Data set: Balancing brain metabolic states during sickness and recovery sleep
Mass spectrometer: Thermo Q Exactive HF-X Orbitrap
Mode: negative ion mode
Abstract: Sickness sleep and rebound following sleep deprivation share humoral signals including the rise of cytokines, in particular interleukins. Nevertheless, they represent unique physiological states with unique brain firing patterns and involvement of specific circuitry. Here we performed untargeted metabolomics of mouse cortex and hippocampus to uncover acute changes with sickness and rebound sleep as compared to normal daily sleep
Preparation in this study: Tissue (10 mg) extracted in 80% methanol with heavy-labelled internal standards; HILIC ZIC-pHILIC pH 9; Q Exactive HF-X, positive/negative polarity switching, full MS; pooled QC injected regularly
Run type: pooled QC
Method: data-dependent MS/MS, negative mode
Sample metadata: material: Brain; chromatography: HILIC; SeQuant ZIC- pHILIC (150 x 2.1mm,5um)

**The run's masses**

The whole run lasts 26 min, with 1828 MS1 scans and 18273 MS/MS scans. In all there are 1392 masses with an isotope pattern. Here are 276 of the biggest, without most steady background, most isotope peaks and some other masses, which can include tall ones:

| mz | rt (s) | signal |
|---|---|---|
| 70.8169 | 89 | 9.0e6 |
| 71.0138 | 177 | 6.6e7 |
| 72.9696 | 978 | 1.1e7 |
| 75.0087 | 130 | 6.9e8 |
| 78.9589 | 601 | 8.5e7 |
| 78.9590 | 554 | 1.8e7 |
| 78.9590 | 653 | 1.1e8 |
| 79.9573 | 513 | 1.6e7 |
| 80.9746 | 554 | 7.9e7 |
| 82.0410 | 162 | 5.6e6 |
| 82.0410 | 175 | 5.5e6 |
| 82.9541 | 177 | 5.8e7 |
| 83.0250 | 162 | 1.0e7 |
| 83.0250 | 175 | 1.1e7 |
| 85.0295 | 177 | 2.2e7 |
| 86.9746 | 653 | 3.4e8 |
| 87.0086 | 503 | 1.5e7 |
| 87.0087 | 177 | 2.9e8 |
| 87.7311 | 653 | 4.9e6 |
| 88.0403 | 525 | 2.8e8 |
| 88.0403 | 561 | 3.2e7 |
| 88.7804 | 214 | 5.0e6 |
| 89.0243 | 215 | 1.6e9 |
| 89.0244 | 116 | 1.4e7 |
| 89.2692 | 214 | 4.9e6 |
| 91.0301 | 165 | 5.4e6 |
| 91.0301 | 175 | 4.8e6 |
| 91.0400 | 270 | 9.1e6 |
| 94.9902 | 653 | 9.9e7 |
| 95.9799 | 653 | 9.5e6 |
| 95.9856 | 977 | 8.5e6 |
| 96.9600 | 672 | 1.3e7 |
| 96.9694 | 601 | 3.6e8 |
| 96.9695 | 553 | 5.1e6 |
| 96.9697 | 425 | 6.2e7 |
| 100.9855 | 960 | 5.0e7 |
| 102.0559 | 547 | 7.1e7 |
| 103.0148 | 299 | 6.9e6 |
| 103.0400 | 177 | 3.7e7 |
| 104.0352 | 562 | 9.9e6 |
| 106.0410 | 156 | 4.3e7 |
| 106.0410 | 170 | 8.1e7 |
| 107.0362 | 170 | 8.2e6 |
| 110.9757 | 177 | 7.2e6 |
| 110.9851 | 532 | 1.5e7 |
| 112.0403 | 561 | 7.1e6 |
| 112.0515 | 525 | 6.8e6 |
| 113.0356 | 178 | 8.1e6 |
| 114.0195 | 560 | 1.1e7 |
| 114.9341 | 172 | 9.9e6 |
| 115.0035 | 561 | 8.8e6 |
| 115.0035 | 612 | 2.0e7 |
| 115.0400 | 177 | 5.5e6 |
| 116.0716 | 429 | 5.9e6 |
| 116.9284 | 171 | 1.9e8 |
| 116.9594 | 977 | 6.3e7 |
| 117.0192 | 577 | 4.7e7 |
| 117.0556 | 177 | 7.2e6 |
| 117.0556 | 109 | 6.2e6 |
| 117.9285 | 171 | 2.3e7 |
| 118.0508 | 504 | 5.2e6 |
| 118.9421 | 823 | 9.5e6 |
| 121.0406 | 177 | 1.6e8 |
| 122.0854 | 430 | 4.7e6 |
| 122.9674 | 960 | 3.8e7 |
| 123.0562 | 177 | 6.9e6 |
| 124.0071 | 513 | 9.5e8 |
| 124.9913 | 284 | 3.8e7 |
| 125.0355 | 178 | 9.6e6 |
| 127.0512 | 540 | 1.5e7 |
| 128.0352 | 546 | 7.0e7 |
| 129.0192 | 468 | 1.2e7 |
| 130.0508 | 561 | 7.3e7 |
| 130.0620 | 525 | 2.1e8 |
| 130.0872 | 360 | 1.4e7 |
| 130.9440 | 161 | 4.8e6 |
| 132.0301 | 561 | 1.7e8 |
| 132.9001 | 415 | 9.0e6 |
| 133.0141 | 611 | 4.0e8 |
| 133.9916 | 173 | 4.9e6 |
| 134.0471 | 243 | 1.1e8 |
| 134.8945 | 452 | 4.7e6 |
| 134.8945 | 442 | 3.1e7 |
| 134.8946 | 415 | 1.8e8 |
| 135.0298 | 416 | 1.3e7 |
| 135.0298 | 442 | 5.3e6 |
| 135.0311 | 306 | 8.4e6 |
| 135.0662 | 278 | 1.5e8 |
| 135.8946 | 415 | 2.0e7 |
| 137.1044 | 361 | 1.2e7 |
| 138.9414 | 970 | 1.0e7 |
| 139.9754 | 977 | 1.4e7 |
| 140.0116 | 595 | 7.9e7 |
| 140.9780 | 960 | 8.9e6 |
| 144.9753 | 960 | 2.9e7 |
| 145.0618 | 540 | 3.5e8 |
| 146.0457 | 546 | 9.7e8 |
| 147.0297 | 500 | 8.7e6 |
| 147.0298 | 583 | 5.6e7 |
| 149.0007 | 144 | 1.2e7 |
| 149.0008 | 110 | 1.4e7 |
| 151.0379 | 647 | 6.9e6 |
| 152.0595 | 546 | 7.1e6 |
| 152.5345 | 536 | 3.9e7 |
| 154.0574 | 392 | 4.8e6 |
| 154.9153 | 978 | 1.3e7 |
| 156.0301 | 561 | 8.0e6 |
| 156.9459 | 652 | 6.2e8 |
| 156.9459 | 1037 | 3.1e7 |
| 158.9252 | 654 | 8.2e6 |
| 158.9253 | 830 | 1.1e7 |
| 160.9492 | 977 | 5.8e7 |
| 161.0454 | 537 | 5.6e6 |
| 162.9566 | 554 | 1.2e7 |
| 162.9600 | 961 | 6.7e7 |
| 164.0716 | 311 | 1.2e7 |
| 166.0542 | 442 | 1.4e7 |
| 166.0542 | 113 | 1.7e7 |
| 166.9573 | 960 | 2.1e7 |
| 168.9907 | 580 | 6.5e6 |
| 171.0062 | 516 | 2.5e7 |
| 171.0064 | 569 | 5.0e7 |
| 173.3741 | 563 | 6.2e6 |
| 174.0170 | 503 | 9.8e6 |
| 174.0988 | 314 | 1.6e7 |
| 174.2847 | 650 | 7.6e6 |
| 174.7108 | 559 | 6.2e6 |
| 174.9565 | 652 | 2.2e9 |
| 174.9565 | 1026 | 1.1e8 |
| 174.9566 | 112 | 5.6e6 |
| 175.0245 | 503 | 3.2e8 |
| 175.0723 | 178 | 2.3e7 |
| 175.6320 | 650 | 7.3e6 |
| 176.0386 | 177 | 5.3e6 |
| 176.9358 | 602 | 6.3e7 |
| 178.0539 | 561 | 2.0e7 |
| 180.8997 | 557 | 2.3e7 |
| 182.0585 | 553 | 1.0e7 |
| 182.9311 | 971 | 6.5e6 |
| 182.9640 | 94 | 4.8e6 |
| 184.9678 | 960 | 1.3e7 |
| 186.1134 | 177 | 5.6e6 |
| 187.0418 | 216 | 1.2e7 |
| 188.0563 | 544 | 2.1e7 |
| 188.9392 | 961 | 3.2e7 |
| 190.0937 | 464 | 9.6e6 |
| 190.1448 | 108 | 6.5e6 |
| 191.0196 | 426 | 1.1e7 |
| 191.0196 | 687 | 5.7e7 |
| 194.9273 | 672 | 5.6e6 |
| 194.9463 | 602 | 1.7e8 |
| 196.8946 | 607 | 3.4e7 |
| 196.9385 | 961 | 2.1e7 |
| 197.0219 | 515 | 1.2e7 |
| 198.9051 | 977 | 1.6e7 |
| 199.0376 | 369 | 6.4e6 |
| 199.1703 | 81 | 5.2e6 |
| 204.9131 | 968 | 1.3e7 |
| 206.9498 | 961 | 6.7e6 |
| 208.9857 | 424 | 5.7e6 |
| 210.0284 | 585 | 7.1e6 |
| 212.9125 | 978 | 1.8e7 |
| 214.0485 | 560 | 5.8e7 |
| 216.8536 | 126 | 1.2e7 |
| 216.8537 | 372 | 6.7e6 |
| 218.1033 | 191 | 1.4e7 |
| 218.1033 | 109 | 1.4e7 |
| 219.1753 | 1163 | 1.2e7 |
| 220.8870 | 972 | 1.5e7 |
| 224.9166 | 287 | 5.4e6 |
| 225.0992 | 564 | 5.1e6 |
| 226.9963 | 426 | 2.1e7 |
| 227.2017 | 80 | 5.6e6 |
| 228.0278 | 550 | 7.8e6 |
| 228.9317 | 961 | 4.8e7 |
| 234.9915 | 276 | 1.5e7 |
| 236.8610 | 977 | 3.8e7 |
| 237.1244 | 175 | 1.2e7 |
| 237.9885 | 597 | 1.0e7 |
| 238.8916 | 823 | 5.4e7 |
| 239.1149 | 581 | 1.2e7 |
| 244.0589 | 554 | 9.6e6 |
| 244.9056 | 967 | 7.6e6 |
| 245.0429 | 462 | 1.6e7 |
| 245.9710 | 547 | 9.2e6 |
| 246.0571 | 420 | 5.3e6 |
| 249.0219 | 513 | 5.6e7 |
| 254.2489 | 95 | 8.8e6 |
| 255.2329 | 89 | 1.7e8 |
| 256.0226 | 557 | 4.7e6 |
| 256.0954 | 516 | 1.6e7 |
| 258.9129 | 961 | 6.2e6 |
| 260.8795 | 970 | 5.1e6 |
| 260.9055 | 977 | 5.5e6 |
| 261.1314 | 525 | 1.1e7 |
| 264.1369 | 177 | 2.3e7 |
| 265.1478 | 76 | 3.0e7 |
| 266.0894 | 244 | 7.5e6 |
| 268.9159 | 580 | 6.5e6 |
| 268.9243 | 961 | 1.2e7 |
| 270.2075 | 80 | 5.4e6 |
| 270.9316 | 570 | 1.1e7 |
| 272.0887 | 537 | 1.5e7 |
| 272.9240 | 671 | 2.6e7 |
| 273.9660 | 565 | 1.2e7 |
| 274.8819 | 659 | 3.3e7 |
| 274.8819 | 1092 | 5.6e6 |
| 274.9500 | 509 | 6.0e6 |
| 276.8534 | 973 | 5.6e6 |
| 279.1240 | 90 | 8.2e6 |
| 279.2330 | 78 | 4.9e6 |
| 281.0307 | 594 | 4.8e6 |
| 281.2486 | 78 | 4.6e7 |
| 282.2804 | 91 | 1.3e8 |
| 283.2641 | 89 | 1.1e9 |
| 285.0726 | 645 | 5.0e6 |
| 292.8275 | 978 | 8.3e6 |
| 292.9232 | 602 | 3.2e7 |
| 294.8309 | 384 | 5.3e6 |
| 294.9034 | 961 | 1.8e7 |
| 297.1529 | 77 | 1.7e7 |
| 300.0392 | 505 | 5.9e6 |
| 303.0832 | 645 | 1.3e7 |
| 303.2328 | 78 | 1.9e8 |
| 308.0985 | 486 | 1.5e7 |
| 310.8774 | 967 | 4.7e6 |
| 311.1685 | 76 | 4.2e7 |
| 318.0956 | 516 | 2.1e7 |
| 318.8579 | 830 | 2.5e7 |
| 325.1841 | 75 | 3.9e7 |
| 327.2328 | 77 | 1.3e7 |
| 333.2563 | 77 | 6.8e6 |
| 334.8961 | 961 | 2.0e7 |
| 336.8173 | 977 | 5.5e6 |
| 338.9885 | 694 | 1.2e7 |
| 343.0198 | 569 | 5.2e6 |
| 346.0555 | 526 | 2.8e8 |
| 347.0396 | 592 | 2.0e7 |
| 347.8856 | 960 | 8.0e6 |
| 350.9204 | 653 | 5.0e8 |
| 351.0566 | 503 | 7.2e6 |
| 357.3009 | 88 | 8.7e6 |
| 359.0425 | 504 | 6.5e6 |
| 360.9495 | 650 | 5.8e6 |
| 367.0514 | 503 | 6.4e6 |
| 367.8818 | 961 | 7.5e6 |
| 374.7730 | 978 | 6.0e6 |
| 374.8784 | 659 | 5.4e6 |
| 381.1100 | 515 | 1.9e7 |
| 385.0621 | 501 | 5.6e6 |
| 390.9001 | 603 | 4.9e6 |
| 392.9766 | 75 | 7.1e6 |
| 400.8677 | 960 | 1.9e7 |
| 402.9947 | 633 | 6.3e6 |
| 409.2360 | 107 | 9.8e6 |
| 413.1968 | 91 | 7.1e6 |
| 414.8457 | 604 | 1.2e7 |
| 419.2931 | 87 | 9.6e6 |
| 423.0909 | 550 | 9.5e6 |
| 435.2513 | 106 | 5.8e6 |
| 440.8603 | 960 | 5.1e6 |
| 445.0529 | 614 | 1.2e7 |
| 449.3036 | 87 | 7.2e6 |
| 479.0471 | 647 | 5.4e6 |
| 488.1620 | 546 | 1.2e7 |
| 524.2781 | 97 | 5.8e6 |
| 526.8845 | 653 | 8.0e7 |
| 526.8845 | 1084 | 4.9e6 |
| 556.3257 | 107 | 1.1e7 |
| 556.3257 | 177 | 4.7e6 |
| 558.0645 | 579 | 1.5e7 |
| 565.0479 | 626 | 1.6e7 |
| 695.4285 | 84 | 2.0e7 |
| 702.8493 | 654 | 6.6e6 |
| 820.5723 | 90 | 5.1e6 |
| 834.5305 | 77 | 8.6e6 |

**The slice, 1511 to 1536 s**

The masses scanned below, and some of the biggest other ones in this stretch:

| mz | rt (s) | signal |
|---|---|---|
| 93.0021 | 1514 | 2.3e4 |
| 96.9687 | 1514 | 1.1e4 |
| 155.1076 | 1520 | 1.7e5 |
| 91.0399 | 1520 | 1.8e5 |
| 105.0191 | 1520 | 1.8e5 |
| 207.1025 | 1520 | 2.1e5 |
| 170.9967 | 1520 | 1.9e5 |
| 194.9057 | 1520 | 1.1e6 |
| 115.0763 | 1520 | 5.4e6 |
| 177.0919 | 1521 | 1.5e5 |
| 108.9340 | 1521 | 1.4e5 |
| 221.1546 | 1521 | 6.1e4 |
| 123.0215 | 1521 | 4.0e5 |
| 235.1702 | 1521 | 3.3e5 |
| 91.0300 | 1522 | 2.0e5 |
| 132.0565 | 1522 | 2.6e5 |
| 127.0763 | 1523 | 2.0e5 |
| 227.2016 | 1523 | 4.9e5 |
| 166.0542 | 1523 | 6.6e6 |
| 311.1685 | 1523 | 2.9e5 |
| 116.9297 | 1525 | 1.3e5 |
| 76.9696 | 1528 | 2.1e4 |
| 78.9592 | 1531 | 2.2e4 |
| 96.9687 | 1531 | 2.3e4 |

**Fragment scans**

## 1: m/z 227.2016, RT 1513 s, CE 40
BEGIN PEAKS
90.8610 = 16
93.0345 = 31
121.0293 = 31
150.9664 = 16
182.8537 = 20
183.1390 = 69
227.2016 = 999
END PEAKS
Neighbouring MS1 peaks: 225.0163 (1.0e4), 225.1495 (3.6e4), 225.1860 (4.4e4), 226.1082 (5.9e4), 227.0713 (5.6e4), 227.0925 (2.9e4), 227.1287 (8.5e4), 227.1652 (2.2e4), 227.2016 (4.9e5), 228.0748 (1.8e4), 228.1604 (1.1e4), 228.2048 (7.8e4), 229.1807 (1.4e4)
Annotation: C14H27O2-; most likely C14H28O2 as [M-H]-. No structure assigned.

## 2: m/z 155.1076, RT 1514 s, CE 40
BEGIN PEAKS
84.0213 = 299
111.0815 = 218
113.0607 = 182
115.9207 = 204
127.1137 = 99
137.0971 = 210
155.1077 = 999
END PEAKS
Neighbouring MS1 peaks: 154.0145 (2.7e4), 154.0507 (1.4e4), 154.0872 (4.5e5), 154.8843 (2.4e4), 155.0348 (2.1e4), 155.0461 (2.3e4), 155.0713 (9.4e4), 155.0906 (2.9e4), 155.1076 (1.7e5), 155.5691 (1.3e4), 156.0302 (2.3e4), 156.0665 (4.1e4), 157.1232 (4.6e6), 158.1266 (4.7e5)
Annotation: C9H15O2-; most likely C9H16O2 as [M-H]-. No structure assigned. Confidence 0.98.
Assigned peaks: 111.0815 = C7H11O- (C2H4O lost); 113.0607 = C6H9O2- (C3H6 lost); 127.1137 = C8H15O- (CO lost); 137.0971 = C9H13O- (H2O lost); 155.1077 = C9H15O2- (precursor)
Candidates for C9H16O2 [M-H]-, with the chance of each: 4-Hydroxynonenal, CCCCCC(O)C=CC=O: 35%; not listed: 65%

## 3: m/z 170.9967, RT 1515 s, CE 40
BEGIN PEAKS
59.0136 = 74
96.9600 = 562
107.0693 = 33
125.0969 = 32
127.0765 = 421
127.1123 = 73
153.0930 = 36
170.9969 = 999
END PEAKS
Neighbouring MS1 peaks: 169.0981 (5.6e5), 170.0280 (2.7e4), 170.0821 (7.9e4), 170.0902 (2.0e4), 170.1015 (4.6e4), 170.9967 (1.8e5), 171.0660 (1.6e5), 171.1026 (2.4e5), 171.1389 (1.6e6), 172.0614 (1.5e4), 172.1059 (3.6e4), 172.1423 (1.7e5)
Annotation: The ion is C3H7O6S-. Confidence 0.91.
Assigned peaks: 59.0136 = C2H3O2-; 96.9600 = HO4S- (C3H6O2 lost); 170.9969 = C3H7O6S- (precursor)

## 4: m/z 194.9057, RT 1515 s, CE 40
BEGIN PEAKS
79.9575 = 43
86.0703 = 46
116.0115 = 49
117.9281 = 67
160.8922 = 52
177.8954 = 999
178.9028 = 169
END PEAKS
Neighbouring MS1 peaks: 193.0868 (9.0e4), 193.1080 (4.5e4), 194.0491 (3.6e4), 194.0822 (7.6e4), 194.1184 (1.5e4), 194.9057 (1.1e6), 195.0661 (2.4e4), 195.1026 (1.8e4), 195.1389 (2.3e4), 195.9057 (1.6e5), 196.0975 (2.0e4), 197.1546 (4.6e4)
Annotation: Likely inorganic or metal-containing ion. Confidence 0.80.

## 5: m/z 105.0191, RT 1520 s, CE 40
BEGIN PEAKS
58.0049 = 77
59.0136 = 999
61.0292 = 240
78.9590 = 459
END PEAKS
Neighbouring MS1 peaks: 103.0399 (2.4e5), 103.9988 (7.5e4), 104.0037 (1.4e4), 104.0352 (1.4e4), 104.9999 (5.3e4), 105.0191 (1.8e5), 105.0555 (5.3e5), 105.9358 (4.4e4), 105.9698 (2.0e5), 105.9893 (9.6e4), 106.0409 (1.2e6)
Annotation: The ion is C3H5O4-. Confidence 1.00.
Assigned peaks: 59.0136 = C2H3O2- (CH2O2 lost); 61.0292 = C2H5O2- (CO2 lost)

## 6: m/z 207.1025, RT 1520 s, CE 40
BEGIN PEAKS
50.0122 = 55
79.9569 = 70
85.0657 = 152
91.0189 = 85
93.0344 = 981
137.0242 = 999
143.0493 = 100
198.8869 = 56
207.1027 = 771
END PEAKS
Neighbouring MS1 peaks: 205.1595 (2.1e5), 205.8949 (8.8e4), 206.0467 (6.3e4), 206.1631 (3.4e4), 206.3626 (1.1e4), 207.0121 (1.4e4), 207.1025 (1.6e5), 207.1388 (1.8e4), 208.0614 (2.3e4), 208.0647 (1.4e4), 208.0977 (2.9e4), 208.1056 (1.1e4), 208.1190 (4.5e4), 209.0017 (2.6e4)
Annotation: C12H15O3-; most likely C12H16O3 as [M-H]-. No structure assigned. Confidence 0.99.
Assigned peaks: 85.0657 = C5H9O-; 93.0344 = C6H5O-; 137.0242 = C7H5O3- (C5H10 lost); 143.0493 = C10H7O-; 207.1027 = C12H15O3- (precursor)
Candidates for C12H16O3 [M-H]-, with the chance of each: Isoamyl salicylate, CC(C)CCOC(=O)c1ccccc1O: 35%; Amyl salicylate, CCCCCOC(=O)c1ccccc1O: 21%; 2-methylbutyl 2-hydroxybenzoate, CCC(C)COC(=O)c1ccccc1O: 4%; not listed: 40%

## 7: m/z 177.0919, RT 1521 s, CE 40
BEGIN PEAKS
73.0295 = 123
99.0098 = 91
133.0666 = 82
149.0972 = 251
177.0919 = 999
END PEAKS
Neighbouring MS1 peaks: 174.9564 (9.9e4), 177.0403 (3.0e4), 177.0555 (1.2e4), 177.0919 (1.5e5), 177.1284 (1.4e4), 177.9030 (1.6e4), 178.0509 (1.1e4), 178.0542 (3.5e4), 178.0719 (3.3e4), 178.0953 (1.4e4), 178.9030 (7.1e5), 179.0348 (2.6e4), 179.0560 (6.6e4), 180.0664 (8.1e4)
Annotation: C11H13O2-; most likely C11H14O2 as [M-H]-. No structure assigned. Confidence 0.97.
Assigned peaks: 73.0295 = C3H5O2-; 133.0666 = C9H9O- (C2H4O lost); 149.0972 = C10H13O- (CO lost); 177.0919 = C11H13O2- (precursor)
Candidates for C11H14O2 [M-H]-, with the chance of each: 4-tert-Butylbenzoic acid, CC(C)(C)c1ccc(C(=O)O)cc1: 12%; 3-tert-Butyl-2-hydroxybenzaldehyde, CC(C)(C)c1cccc(C=O)c1O: 3%; not listed: 85%

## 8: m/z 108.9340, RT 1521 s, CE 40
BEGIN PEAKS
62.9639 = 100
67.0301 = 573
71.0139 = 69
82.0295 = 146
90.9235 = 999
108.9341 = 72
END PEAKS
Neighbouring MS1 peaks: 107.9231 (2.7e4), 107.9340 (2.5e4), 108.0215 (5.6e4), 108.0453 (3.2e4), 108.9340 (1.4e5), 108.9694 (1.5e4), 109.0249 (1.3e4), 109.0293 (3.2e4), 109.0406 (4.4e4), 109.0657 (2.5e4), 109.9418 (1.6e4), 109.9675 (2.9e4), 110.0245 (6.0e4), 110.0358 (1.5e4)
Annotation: Losses from the precursor: H2O to 90.9235. No confident formula. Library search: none.

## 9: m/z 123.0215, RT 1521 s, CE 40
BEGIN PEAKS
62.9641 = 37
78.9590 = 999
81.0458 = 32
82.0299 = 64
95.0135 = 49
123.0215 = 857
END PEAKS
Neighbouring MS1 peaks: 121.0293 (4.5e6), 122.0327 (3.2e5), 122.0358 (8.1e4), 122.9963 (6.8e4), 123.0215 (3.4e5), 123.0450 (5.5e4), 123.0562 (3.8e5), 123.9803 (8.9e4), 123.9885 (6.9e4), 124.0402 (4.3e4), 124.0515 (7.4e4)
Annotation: C3H8O3P-; most likely C3H9O3P as [M-H]-. No structure assigned. Confidence 0.97.
Assigned peaks: 78.9590 = O3P- (C3H8 lost); 123.0215 = C3H8O3P- (precursor)
Candidates for C3H9O3P [M-H]-, with the chance of each: propylphosphonic acid, CCCP(=O)(O)O: 28%; propan-2-ylphosphonic acid, CC(C)P(=O)(O)O: 9%; not listed: 63%

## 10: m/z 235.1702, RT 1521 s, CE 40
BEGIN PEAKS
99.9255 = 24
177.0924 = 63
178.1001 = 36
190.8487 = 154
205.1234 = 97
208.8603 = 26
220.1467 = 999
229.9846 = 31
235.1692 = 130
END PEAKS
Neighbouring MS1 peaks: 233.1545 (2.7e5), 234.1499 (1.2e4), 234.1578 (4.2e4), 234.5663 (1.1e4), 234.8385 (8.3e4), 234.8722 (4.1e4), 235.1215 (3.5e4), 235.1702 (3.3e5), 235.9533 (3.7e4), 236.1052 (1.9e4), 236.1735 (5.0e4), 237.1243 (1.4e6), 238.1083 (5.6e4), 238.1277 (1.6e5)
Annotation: C15H23O2-; most likely C15H24O2 as [M-H]-. No structure assigned. Confidence 1.00.
Assigned peaks: 177.0924 = C11H13O2- (C4H10 lost); 205.1234 = C13H17O2- (C2H6 lost); 220.1467 = C14H20O2-•; 235.1692 = C15H23O2- (precursor)
Candidates for C15H24O2 [M-H]-, with the chance of each: 2,6-di-tert-butyl-4-methoxyphenol, COc1cc(C(C)(C)C)c(O)c(C(C)(C)C)c1: 31%; 2,5-Di-tert-butyl-4-methoxyphenol, COc1cc(C(C)(C)C)c(O)cc1C(C)(C)C: 16%; not listed: 53%

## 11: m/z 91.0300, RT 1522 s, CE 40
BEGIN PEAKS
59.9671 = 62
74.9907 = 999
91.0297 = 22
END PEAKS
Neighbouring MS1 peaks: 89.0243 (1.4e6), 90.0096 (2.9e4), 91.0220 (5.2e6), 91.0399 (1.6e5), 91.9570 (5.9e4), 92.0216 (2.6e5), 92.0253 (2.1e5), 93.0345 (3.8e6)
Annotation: Tentative composition C5H3N2-. Possibly formed in the source. Much of the strong signal is not assigned to this ion. The spectrum may be mixed.

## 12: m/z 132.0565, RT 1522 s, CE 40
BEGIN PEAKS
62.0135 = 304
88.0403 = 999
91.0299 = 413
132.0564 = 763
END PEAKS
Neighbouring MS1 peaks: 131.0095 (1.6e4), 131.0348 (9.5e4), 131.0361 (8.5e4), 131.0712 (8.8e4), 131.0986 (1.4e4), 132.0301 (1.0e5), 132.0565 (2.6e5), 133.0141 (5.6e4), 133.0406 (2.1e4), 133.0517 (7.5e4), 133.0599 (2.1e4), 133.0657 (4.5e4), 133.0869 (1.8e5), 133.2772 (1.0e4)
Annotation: Tentative composition C7H6N3-.

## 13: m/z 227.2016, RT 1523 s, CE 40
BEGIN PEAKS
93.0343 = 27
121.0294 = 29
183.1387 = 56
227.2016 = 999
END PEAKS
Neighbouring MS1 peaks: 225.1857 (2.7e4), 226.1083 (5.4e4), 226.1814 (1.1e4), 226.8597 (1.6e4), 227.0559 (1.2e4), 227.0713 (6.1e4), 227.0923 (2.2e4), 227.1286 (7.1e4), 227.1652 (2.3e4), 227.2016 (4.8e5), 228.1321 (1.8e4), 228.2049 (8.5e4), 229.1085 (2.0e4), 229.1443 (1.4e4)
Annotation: C14H27O2-; most likely C14H28O2 as [M-H]-. No structure assigned. Confidence 0.96. Likely class: Fatty Acyls.
Assigned peaks: 183.1387 = C11H19O2- (C3H8 lost); 227.2016 = C14H27O2- (precursor)

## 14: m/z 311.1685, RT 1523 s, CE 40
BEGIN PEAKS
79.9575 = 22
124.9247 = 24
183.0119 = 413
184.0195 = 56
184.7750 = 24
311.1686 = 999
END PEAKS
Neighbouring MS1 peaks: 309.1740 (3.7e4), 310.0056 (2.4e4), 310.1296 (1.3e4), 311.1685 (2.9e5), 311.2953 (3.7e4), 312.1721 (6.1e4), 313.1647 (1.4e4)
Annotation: C17H27O3S-; most likely C17H28O3S as [M-H]-. No structure assigned. Confidence 0.98.
Assigned peaks: 183.0119 = C8H7O3S-; 184.0195 = C8H8O3S-•; 311.1686 = C17H27O3S- (precursor)
Candidates for C17H28O3S [M-H]-, with the chance of each: 4-undecan-3-ylbenzenesulfonic acid, CCCCCCCCC(CC)c1ccc(S(=O)(=O)O)cc1: 13%; 4-undecan-6-ylbenzenesulfonic acid, CCCCCC(CCCCC)c1ccc(S(=O)(=O)O)cc1: 11%; C11-LAS, CCCCCCC(CCCC)c1ccc(S(=O)(=O)O)cc1: 7%; 4-undecan-2-ylbenzenesulfonic acid, CCCCCCCCCC(C)c1ccc(S(=O)(=O)O)cc1: 7%; not listed: 62%

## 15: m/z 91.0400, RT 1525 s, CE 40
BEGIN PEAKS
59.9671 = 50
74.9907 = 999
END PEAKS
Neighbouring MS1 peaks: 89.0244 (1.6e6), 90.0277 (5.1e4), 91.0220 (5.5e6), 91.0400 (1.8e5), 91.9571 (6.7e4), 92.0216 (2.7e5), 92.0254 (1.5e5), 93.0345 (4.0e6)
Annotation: Tentative composition C3H7O3-. A better scan would help confirm this. Much of the strong signal is not assigned to this ion. The spectrum may be mixed.

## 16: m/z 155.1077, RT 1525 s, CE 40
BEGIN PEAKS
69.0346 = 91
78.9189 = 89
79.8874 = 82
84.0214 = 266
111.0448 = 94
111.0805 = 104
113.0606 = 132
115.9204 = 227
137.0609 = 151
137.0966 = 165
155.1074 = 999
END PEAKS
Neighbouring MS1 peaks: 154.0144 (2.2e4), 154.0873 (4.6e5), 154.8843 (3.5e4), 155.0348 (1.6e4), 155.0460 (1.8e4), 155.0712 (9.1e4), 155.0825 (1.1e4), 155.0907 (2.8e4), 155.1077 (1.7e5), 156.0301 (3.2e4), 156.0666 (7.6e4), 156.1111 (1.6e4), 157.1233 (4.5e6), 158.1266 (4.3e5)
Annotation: C9H15O2-; most likely C9H16O2 as [M-H]-. No structure assigned. Confidence 0.97.
Assigned peaks: 69.0346 = C4H5O- (C5H10O lost); 111.0448 = C6H7O2- (C3H8 lost); 111.0805 = C7H11O- (C2H4O lost); 113.0606 = C6H9O2- (C3H6 lost); 137.0966 = C9H13O- (H2O lost); 155.1074 = C9H15O2- (precursor)
Candidates for C9H16O2 [M-H]-, with the chance of each: 4-Hydroxynonenal, CCCCCC(O)C=CC=O: 34%; not listed: 66%

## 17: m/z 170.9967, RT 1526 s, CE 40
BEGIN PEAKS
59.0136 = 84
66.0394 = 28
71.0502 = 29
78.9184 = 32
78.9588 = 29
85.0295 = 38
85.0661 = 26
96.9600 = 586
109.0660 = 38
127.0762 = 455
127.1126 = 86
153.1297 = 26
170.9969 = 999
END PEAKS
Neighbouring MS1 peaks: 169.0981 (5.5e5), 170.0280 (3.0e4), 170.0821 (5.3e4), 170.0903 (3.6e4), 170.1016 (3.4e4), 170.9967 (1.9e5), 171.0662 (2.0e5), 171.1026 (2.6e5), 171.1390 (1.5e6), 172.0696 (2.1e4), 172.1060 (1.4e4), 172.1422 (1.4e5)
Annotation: The ion is C3H7O6S-. Confidence 0.91.
Assigned peaks: 59.0136 = C2H3O2-; 96.9600 = HO4S- (C3H6O2 lost); 170.9969 = C3H7O6S- (precursor)

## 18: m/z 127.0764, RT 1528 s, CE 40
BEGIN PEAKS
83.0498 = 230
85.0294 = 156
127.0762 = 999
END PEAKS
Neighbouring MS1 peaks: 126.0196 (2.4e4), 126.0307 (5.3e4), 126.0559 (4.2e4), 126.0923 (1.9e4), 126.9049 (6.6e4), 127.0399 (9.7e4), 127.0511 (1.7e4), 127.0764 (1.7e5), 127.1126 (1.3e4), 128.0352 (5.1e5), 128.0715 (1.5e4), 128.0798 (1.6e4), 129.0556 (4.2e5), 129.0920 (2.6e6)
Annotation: C7H11O2-; most likely C7H12O2 as [M-H]-. No structure assigned. Confidence 0.98.
Assigned peaks: 83.0498 = C5H7O- (C2H4O lost); 85.0294 = C4H5O2- (C3H6 lost); 127.0762 = C7H11O2- (precursor)

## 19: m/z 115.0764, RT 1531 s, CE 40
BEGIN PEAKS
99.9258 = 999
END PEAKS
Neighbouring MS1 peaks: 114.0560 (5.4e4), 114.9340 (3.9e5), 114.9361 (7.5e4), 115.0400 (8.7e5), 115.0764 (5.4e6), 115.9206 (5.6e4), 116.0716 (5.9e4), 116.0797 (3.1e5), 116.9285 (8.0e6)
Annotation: Tentative composition C6H11O2-. Much of the strong signal is not assigned to this ion.

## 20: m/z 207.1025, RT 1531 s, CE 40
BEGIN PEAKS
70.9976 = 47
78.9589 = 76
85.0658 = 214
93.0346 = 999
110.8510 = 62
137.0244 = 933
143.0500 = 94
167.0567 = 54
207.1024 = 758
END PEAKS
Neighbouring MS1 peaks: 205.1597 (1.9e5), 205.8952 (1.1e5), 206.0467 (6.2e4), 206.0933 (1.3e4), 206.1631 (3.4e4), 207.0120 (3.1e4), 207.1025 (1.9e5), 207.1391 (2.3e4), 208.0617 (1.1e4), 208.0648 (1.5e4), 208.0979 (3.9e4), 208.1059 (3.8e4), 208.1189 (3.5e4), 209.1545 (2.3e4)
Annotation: C12H15O3-; most likely C12H16O3 as [M-H]-. No structure assigned. Confidence 0.99.
Assigned peaks: 85.0658 = C5H9O-; 93.0346 = C6H5O-; 137.0244 = C7H5O3- (C5H10 lost); 143.0500 = C10H7O-; 207.1024 = C12H15O3- (precursor)
Candidates for C12H16O3 [M-H]-, with the chance of each: Isoamyl salicylate, CC(C)CCOC(=O)c1ccccc1O: 35%; Amyl salicylate, CCCCCOC(=O)c1ccccc1O: 21%; 2-methylbutyl 2-hydroxybenzoate, CCC(C)COC(=O)c1ccccc1O: 4%; not listed: 40%

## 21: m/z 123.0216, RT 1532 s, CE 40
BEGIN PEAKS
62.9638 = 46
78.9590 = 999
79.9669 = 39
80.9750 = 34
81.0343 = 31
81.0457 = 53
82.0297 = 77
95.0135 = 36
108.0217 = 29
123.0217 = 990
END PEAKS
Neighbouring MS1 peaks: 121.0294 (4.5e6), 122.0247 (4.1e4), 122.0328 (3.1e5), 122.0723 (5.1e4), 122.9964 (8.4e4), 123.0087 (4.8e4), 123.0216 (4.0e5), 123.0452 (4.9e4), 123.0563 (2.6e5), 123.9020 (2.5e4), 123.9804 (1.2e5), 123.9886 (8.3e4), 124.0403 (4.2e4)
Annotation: C3H8O3P-; most likely C3H9O3P as [M-H]-. No structure assigned. Confidence 0.97.
Assigned peaks: 78.9590 = O3P- (C3H8 lost); 123.0217 = C3H8O3P- (precursor)
Candidates for C3H9O3P [M-H]-, with the chance of each: propylphosphonic acid, CCCP(=O)(O)O: 28%; propan-2-ylphosphonic acid, CC(C)P(=O)(O)O: 9%; not listed: 63%

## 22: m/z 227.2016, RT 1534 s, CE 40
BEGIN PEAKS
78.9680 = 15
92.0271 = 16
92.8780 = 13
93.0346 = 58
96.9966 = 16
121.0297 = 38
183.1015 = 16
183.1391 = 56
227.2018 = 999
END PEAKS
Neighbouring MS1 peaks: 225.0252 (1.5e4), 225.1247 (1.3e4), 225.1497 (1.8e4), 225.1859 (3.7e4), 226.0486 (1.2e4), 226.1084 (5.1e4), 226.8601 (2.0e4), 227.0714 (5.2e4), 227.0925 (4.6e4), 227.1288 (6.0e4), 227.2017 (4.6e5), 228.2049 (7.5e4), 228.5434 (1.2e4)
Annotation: C14H27O2-; most likely C14H28O2 as [M-H]-. No structure assigned.

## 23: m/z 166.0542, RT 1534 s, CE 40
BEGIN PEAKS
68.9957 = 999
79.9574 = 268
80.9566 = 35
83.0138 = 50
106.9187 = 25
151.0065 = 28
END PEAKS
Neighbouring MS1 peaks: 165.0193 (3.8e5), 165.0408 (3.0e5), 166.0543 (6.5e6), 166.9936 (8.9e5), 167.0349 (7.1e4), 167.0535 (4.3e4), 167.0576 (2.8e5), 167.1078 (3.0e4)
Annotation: Tentative composition C5H12NO3S-. A better scan would help confirm this. Much of the strong signal is not assigned to this ion.

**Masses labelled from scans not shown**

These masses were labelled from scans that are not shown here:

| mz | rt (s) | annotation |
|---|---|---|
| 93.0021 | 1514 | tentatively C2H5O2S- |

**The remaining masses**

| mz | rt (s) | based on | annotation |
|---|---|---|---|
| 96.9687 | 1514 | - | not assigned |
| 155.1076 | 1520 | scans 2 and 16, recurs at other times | probably C9H16O2 [M-H]- (perhaps background, or a peak's tail) |
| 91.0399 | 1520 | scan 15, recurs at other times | tentatively C3H7O3- (the spectrum may be mixed) (perhaps background, or a peak's tail) |
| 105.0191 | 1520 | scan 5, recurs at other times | C3H5O4- (perhaps background, or a peak's tail) |
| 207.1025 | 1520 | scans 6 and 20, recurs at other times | probably C12H16O3 [M-H]- (perhaps background, or a peak's tail) |
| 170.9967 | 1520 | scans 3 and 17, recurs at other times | C3H7O6S- (perhaps background, or a peak's tail) |
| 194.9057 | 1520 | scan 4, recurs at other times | probably an inorganic or metal-containing ion (perhaps background, or a peak's tail) |
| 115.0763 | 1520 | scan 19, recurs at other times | tentatively C6H11O2- (the spectrum may be mixed) (perhaps background, or a peak's tail) |
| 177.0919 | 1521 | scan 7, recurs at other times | probably C11H14O2 [M-H]- (perhaps background, or a peak's tail) |
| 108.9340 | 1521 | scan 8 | not assigned |
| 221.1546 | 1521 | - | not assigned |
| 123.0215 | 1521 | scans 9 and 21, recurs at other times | probably C3H9O3P [M-H]- (perhaps background, or a peak's tail) |
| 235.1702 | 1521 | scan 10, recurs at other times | probably C15H24O2 [M-H]- (perhaps background, or a peak's tail) |
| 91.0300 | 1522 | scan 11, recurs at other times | tentatively C5H3N2- (the spectrum may be mixed) (perhaps background, or a peak's tail) |
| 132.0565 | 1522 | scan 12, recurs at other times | tentatively C7H6N3- (perhaps background, or a peak's tail) |
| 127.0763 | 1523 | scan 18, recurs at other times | probably C7H12O2 [M-H]- (perhaps background, or a peak's tail) |
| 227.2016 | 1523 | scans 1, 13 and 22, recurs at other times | probably C14H28O2 [M-H]- (perhaps background, or a peak's tail) |
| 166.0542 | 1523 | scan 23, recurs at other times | tentatively C5H12NO3S- (the spectrum may be mixed) (perhaps background, or a peak's tail) |
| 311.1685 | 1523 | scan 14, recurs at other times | probably C17H28O3S [M-H]- (perhaps background, or a peak's tail) |
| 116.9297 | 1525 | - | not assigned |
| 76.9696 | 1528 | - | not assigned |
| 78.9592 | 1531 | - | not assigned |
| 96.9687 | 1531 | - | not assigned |